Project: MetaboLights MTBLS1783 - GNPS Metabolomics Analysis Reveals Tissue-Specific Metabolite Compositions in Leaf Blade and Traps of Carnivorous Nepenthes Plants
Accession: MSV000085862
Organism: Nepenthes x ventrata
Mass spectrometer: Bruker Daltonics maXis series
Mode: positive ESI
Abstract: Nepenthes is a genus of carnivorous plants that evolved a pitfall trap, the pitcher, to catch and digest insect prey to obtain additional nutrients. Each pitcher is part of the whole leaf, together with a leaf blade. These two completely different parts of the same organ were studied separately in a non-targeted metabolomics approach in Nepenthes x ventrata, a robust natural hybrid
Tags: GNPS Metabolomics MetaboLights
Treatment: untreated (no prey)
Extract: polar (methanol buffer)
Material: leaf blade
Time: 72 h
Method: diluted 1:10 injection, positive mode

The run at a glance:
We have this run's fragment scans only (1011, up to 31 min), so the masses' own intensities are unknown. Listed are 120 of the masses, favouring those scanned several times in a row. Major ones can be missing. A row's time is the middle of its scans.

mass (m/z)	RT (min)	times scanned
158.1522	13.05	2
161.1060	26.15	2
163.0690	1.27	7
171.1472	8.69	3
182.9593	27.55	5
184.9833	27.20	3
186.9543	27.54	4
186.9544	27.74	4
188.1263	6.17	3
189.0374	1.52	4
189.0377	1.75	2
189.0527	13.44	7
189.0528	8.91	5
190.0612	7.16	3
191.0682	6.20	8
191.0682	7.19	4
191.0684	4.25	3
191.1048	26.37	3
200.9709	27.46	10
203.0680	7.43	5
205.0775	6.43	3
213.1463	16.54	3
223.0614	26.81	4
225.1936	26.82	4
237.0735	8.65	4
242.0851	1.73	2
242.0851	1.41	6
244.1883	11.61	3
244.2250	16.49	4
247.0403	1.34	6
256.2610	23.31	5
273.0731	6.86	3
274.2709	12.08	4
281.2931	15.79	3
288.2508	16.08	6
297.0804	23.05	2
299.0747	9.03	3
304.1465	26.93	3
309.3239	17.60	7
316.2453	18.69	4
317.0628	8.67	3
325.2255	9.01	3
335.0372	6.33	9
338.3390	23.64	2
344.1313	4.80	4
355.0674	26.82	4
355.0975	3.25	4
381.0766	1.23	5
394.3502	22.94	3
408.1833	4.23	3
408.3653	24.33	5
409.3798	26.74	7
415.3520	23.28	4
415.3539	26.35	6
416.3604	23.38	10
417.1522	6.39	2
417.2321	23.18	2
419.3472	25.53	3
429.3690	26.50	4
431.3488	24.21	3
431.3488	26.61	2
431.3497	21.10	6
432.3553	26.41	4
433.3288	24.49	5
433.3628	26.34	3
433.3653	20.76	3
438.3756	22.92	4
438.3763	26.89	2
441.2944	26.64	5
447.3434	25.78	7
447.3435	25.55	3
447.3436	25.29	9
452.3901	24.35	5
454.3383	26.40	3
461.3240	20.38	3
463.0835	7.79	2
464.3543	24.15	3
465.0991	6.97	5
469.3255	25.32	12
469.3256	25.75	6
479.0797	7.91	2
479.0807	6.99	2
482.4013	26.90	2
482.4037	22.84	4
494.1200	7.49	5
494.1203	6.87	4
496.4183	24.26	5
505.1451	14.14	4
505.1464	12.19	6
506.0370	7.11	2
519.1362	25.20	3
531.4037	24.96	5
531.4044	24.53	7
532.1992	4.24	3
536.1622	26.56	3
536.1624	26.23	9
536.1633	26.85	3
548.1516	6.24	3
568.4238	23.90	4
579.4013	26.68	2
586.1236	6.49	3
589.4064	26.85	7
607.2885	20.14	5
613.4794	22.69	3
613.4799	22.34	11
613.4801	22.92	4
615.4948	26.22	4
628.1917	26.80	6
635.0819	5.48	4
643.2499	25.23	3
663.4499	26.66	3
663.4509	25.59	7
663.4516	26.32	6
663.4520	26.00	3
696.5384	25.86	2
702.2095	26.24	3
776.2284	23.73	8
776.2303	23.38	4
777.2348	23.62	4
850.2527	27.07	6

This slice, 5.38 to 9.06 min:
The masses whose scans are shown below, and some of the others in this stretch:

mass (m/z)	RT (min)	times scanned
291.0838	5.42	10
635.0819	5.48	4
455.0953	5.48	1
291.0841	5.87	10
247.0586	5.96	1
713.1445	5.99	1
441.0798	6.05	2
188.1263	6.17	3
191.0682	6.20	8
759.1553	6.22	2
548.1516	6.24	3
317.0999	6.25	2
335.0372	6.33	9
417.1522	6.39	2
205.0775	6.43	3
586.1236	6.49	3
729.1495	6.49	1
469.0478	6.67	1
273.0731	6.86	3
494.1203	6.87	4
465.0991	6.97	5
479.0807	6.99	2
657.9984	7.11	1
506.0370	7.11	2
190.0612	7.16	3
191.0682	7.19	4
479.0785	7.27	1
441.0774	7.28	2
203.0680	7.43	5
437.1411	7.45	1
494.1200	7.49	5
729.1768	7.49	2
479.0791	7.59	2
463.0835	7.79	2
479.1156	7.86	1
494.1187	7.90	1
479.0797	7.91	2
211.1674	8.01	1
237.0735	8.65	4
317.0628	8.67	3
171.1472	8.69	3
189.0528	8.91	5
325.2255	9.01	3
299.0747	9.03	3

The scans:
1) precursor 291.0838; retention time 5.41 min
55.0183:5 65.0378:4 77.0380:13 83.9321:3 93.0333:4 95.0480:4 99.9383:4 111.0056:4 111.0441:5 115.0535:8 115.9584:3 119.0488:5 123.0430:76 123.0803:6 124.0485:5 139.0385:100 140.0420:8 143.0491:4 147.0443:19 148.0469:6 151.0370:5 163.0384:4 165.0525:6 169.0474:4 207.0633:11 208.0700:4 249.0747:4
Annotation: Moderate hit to epicatechin, Oc1cc(O)c2c(c1)OC(c1ccc(O)c(O)c1)C(O)C2; C15H14O6 as [M+H]+. The formula is firmer than the structure. Ambiguous: 3`,4,4`,5,7-Pentahydroxyflavan (Oc1cc(O)c2c(c1)OC(c1ccc(O)c(O)c1)CC2O) fits too.

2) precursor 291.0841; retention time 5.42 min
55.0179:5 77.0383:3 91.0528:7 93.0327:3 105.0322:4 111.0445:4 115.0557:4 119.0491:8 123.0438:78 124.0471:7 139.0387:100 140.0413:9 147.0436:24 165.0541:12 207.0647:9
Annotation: Putatively epicatechin (C15H14O6, [M+H]+): Oc1cc(O)c2c(c1)OC(c1ccc(O)c(O)c1)C(O)C2 Could also be 3`,4,4`,5,7-Pentahydroxyflavan (Oc1cc(O)c2c(c1)OC(c1ccc(O)c(O)c1)CC2O). Belongs to Flavonoids.

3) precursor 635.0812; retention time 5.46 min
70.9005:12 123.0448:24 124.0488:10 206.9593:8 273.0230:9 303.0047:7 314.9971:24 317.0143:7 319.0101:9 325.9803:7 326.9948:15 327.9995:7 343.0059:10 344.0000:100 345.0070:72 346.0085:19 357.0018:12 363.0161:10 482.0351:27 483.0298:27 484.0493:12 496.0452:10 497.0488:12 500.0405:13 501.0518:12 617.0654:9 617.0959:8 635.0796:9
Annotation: By mass alone: 123.0448 C7H7O2+. Formula: undetermined. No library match.

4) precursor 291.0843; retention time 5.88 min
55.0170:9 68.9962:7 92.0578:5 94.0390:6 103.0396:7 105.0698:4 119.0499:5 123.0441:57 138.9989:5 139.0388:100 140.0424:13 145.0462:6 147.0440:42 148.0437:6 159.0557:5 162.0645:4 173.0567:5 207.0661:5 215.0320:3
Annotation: C15H14O6, [M+H]+: epicatechin or an isomer (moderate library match). Oc1cc(O)c2c(c1)OC(c1ccc(O)c(O)c1)C(O)C2 The spectrum does not separate it from 3`,4,4`,5,7-Pentahydroxyflavan (Oc1cc(O)c2c(c1)OC(c1ccc(O)c(O)c1)CC2O). (Phenylpropanoids and polyketides > Flavonoids)

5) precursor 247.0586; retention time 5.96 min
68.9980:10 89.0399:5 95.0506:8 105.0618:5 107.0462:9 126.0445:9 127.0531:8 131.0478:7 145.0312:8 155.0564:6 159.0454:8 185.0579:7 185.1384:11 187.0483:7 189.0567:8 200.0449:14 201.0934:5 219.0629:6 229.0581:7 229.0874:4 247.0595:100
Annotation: Mass differences fit CO to 219.0629. Likely formula C13H10O5 ([M+H]+, ion C13H11O5+).

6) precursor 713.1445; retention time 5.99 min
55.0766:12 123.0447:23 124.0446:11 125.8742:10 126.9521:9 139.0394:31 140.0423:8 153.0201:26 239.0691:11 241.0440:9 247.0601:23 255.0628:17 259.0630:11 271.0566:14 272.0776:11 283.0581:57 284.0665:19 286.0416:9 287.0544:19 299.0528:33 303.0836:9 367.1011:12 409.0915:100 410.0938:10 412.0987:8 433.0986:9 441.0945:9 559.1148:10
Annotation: Likely formula C37H28O15 ([M+H]+, ion C37H29O15+).

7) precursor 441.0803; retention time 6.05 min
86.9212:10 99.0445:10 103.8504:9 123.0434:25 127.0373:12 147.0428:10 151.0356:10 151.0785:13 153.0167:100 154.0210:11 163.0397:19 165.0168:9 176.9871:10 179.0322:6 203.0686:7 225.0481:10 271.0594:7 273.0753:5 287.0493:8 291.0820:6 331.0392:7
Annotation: Likely formula C22H16O10 ([M+H]+, ion C22H17O10+). Class: Flavonoids.

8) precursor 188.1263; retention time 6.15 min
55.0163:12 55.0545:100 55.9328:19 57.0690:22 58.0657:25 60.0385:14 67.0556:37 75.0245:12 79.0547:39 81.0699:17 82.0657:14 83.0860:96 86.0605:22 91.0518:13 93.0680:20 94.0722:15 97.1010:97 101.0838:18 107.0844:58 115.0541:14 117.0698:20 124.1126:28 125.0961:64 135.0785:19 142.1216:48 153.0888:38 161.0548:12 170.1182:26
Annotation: Likely formula C9H17NO3 ([M+H]+, ion C9H18NO3+).

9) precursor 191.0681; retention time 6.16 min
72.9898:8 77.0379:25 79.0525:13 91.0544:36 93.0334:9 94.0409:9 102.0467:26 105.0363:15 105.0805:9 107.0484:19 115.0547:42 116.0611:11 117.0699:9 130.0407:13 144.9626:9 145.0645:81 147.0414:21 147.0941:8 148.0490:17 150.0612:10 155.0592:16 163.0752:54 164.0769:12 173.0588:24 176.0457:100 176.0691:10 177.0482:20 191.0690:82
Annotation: Ion formula C11H11O3+; adduct and structure open.

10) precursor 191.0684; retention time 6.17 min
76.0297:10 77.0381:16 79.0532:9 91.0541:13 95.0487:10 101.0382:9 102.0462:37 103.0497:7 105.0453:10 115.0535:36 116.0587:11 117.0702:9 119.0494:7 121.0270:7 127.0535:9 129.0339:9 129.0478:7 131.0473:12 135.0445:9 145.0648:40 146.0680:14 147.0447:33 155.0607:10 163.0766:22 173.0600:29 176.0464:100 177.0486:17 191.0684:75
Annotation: Ion formula C11H11O3+; adduct and structure open.

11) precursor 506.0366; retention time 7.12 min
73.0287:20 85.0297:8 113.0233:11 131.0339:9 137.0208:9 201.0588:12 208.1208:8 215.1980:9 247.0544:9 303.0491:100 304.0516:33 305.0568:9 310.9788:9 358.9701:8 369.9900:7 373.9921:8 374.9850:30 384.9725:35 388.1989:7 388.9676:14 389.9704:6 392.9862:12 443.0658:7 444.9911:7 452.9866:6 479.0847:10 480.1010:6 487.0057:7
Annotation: By mass alone: 113.0233 C5H5O3+, 73.0287 C3H5O2+. Formula: undetermined. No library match.

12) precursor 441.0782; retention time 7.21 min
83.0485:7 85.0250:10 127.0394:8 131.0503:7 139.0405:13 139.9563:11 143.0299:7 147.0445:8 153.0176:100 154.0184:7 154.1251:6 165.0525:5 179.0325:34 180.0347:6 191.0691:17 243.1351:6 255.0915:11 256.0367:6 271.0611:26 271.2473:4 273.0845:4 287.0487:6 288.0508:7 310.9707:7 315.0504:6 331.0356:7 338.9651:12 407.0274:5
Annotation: Ion formula probably C20H18NaO10+.

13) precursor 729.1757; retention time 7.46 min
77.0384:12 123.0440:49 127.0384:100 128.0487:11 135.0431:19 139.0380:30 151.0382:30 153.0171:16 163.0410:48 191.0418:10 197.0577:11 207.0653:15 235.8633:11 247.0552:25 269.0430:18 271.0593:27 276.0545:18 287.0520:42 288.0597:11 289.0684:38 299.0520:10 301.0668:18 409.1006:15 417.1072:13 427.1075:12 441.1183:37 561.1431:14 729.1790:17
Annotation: Likely formula C38H32O15 ([M+H]+, ion C38H33O15+). This scan alone may not settle the call.

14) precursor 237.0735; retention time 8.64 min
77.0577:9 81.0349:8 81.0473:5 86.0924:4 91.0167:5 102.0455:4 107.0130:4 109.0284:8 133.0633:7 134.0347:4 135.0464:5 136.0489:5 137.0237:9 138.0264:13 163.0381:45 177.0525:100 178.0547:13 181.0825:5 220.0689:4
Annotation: Mass differences fit C2H4O2 to 177.0525. Ion formula probably C10H14NaO5+. This scan alone may not settle the call.

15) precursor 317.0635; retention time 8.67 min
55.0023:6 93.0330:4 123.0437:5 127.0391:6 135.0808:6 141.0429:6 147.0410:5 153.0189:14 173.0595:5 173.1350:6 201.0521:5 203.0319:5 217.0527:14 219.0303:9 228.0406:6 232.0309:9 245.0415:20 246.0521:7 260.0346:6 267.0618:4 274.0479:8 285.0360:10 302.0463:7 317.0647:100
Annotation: Ion formula C16H13O7+; adduct and structure open.

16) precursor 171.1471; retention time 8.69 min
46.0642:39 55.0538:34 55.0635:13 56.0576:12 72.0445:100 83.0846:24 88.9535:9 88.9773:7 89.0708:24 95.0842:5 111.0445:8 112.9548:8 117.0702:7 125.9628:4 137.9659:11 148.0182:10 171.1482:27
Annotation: Likely 3-Cyclohexyl-1,1-dimethylurea, CN(C)C(=O)NC1CCCCC1 (C9H18N2O, [M+H]+). Class: Organic carbonic acids and derivatives.
Chance of each structure for C9H18N2O [M+H]+:
3-Cyclohexyl-1,1-dimethylurea, CN(C)C(=O)NC1CCCCC1 (0.78)
not listed (0.22)

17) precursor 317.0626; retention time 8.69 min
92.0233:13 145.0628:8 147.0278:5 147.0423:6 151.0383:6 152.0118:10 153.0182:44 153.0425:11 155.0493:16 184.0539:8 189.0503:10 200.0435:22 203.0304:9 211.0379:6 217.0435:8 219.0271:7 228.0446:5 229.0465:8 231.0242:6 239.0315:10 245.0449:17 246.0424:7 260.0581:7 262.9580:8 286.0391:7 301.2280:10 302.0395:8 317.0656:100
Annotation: Ion formula probably C16H13O7+.

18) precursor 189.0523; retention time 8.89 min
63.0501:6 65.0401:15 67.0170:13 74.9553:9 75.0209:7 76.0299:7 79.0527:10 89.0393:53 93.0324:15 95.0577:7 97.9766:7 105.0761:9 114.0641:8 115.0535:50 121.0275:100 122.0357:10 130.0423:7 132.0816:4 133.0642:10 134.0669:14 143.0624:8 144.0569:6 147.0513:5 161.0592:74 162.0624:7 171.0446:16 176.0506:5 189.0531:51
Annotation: Mass differences fit C2H2O3 to 115.0535. Likely Plumbagin, CC1=CC(=O)c2c(O)cccc2C1=O or a close isomer (C11H8O3, [M+H]+). Class: Naphthalenes.
Chance of each structure for C11H8O3 [M+H]+:
Plumbagin, CC1=CC(=O)c2c(O)cccc2C1=O (0.29)
Isoplumbagin, CC1=CC(=O)c2cccc(O)c2C1=O (0.07)
not listed (0.64)

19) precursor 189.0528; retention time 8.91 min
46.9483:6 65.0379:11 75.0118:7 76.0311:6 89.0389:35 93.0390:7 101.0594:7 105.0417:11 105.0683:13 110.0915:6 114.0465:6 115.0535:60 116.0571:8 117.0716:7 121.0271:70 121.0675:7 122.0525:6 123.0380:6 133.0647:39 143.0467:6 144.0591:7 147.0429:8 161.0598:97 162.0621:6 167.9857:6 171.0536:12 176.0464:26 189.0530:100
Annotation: Mass differences fit C2H2O3 to 115.0535. Likely Plumbagin, CC1=CC(=O)c2c(O)cccc2C1=O or a close isomer (C11H8O3, [M+H]+).
Chance of each structure for C11H8O3 [M+H]+:
Plumbagin, CC1=CC(=O)c2c(O)cccc2C1=O (0.28)
Isoplumbagin, CC1=CC(=O)c2cccc(O)c2C1=O (0.07)
not listed (0.65)

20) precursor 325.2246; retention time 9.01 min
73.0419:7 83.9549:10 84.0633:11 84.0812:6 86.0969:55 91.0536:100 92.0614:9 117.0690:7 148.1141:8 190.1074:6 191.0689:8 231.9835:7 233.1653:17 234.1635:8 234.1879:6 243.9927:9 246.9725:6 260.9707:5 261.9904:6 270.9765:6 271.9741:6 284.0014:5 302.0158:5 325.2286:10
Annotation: Ion formula C21H29N2O+; adduct and structure open. This scan alone may not settle the call.

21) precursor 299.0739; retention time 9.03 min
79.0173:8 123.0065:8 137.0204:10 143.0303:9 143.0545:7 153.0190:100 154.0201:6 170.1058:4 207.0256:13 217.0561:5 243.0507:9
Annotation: Ion formula probably C13H15O8+. This scan alone may not settle the call.

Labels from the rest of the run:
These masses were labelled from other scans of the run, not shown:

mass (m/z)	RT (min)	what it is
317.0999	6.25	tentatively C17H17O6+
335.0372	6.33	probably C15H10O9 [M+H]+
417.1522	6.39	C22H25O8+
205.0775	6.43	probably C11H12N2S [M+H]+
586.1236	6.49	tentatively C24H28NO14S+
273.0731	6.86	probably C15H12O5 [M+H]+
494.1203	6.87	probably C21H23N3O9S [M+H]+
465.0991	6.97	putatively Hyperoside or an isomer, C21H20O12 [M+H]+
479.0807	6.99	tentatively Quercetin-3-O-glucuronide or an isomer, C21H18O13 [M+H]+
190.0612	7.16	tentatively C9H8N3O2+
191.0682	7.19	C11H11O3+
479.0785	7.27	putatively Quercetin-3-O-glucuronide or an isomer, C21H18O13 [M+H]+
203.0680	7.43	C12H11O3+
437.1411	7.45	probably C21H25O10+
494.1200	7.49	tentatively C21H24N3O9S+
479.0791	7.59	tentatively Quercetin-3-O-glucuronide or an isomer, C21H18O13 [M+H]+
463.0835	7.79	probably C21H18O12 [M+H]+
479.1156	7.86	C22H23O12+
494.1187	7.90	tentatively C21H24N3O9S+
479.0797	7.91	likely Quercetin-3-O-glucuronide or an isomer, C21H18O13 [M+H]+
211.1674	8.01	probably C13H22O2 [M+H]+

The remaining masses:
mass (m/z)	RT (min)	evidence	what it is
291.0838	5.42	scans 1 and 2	putatively epicatechin or an isomer, C15H14O6 [M+H]+
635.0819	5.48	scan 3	no label
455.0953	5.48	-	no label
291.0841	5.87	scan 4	tentatively epicatechin or an isomer, C15H14O6 [M+H]+
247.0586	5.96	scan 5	probably C13H10O5 [M+H]+
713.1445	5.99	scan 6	probably C37H28O15 [M+H]+
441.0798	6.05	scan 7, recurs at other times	probably C22H16O10 [M+H]+ (perhaps background, or a peak's tail)
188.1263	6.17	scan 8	probably C9H17NO3 [M+H]+
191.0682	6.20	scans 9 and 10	C11H11O3+
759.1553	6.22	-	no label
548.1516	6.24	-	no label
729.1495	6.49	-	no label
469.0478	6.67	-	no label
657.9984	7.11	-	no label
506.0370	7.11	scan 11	no label
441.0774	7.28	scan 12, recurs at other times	tentatively C20H18NaO10+ (perhaps background, or a peak's tail)
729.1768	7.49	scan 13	probably C38H32O15 [M+H]+
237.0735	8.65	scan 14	tentatively C10H14NaO5+
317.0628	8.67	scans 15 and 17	probably C16H13O7+
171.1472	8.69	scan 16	likely 3-Cyclohexyl-1,1-dimethylurea, C9H18N2O [M+H]+
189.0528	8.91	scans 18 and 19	likely Plumbagin or an isomer, C11H8O3 [M+H]+
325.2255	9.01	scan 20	probably C21H29N2O+
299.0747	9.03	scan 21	tentatively C13H15O8+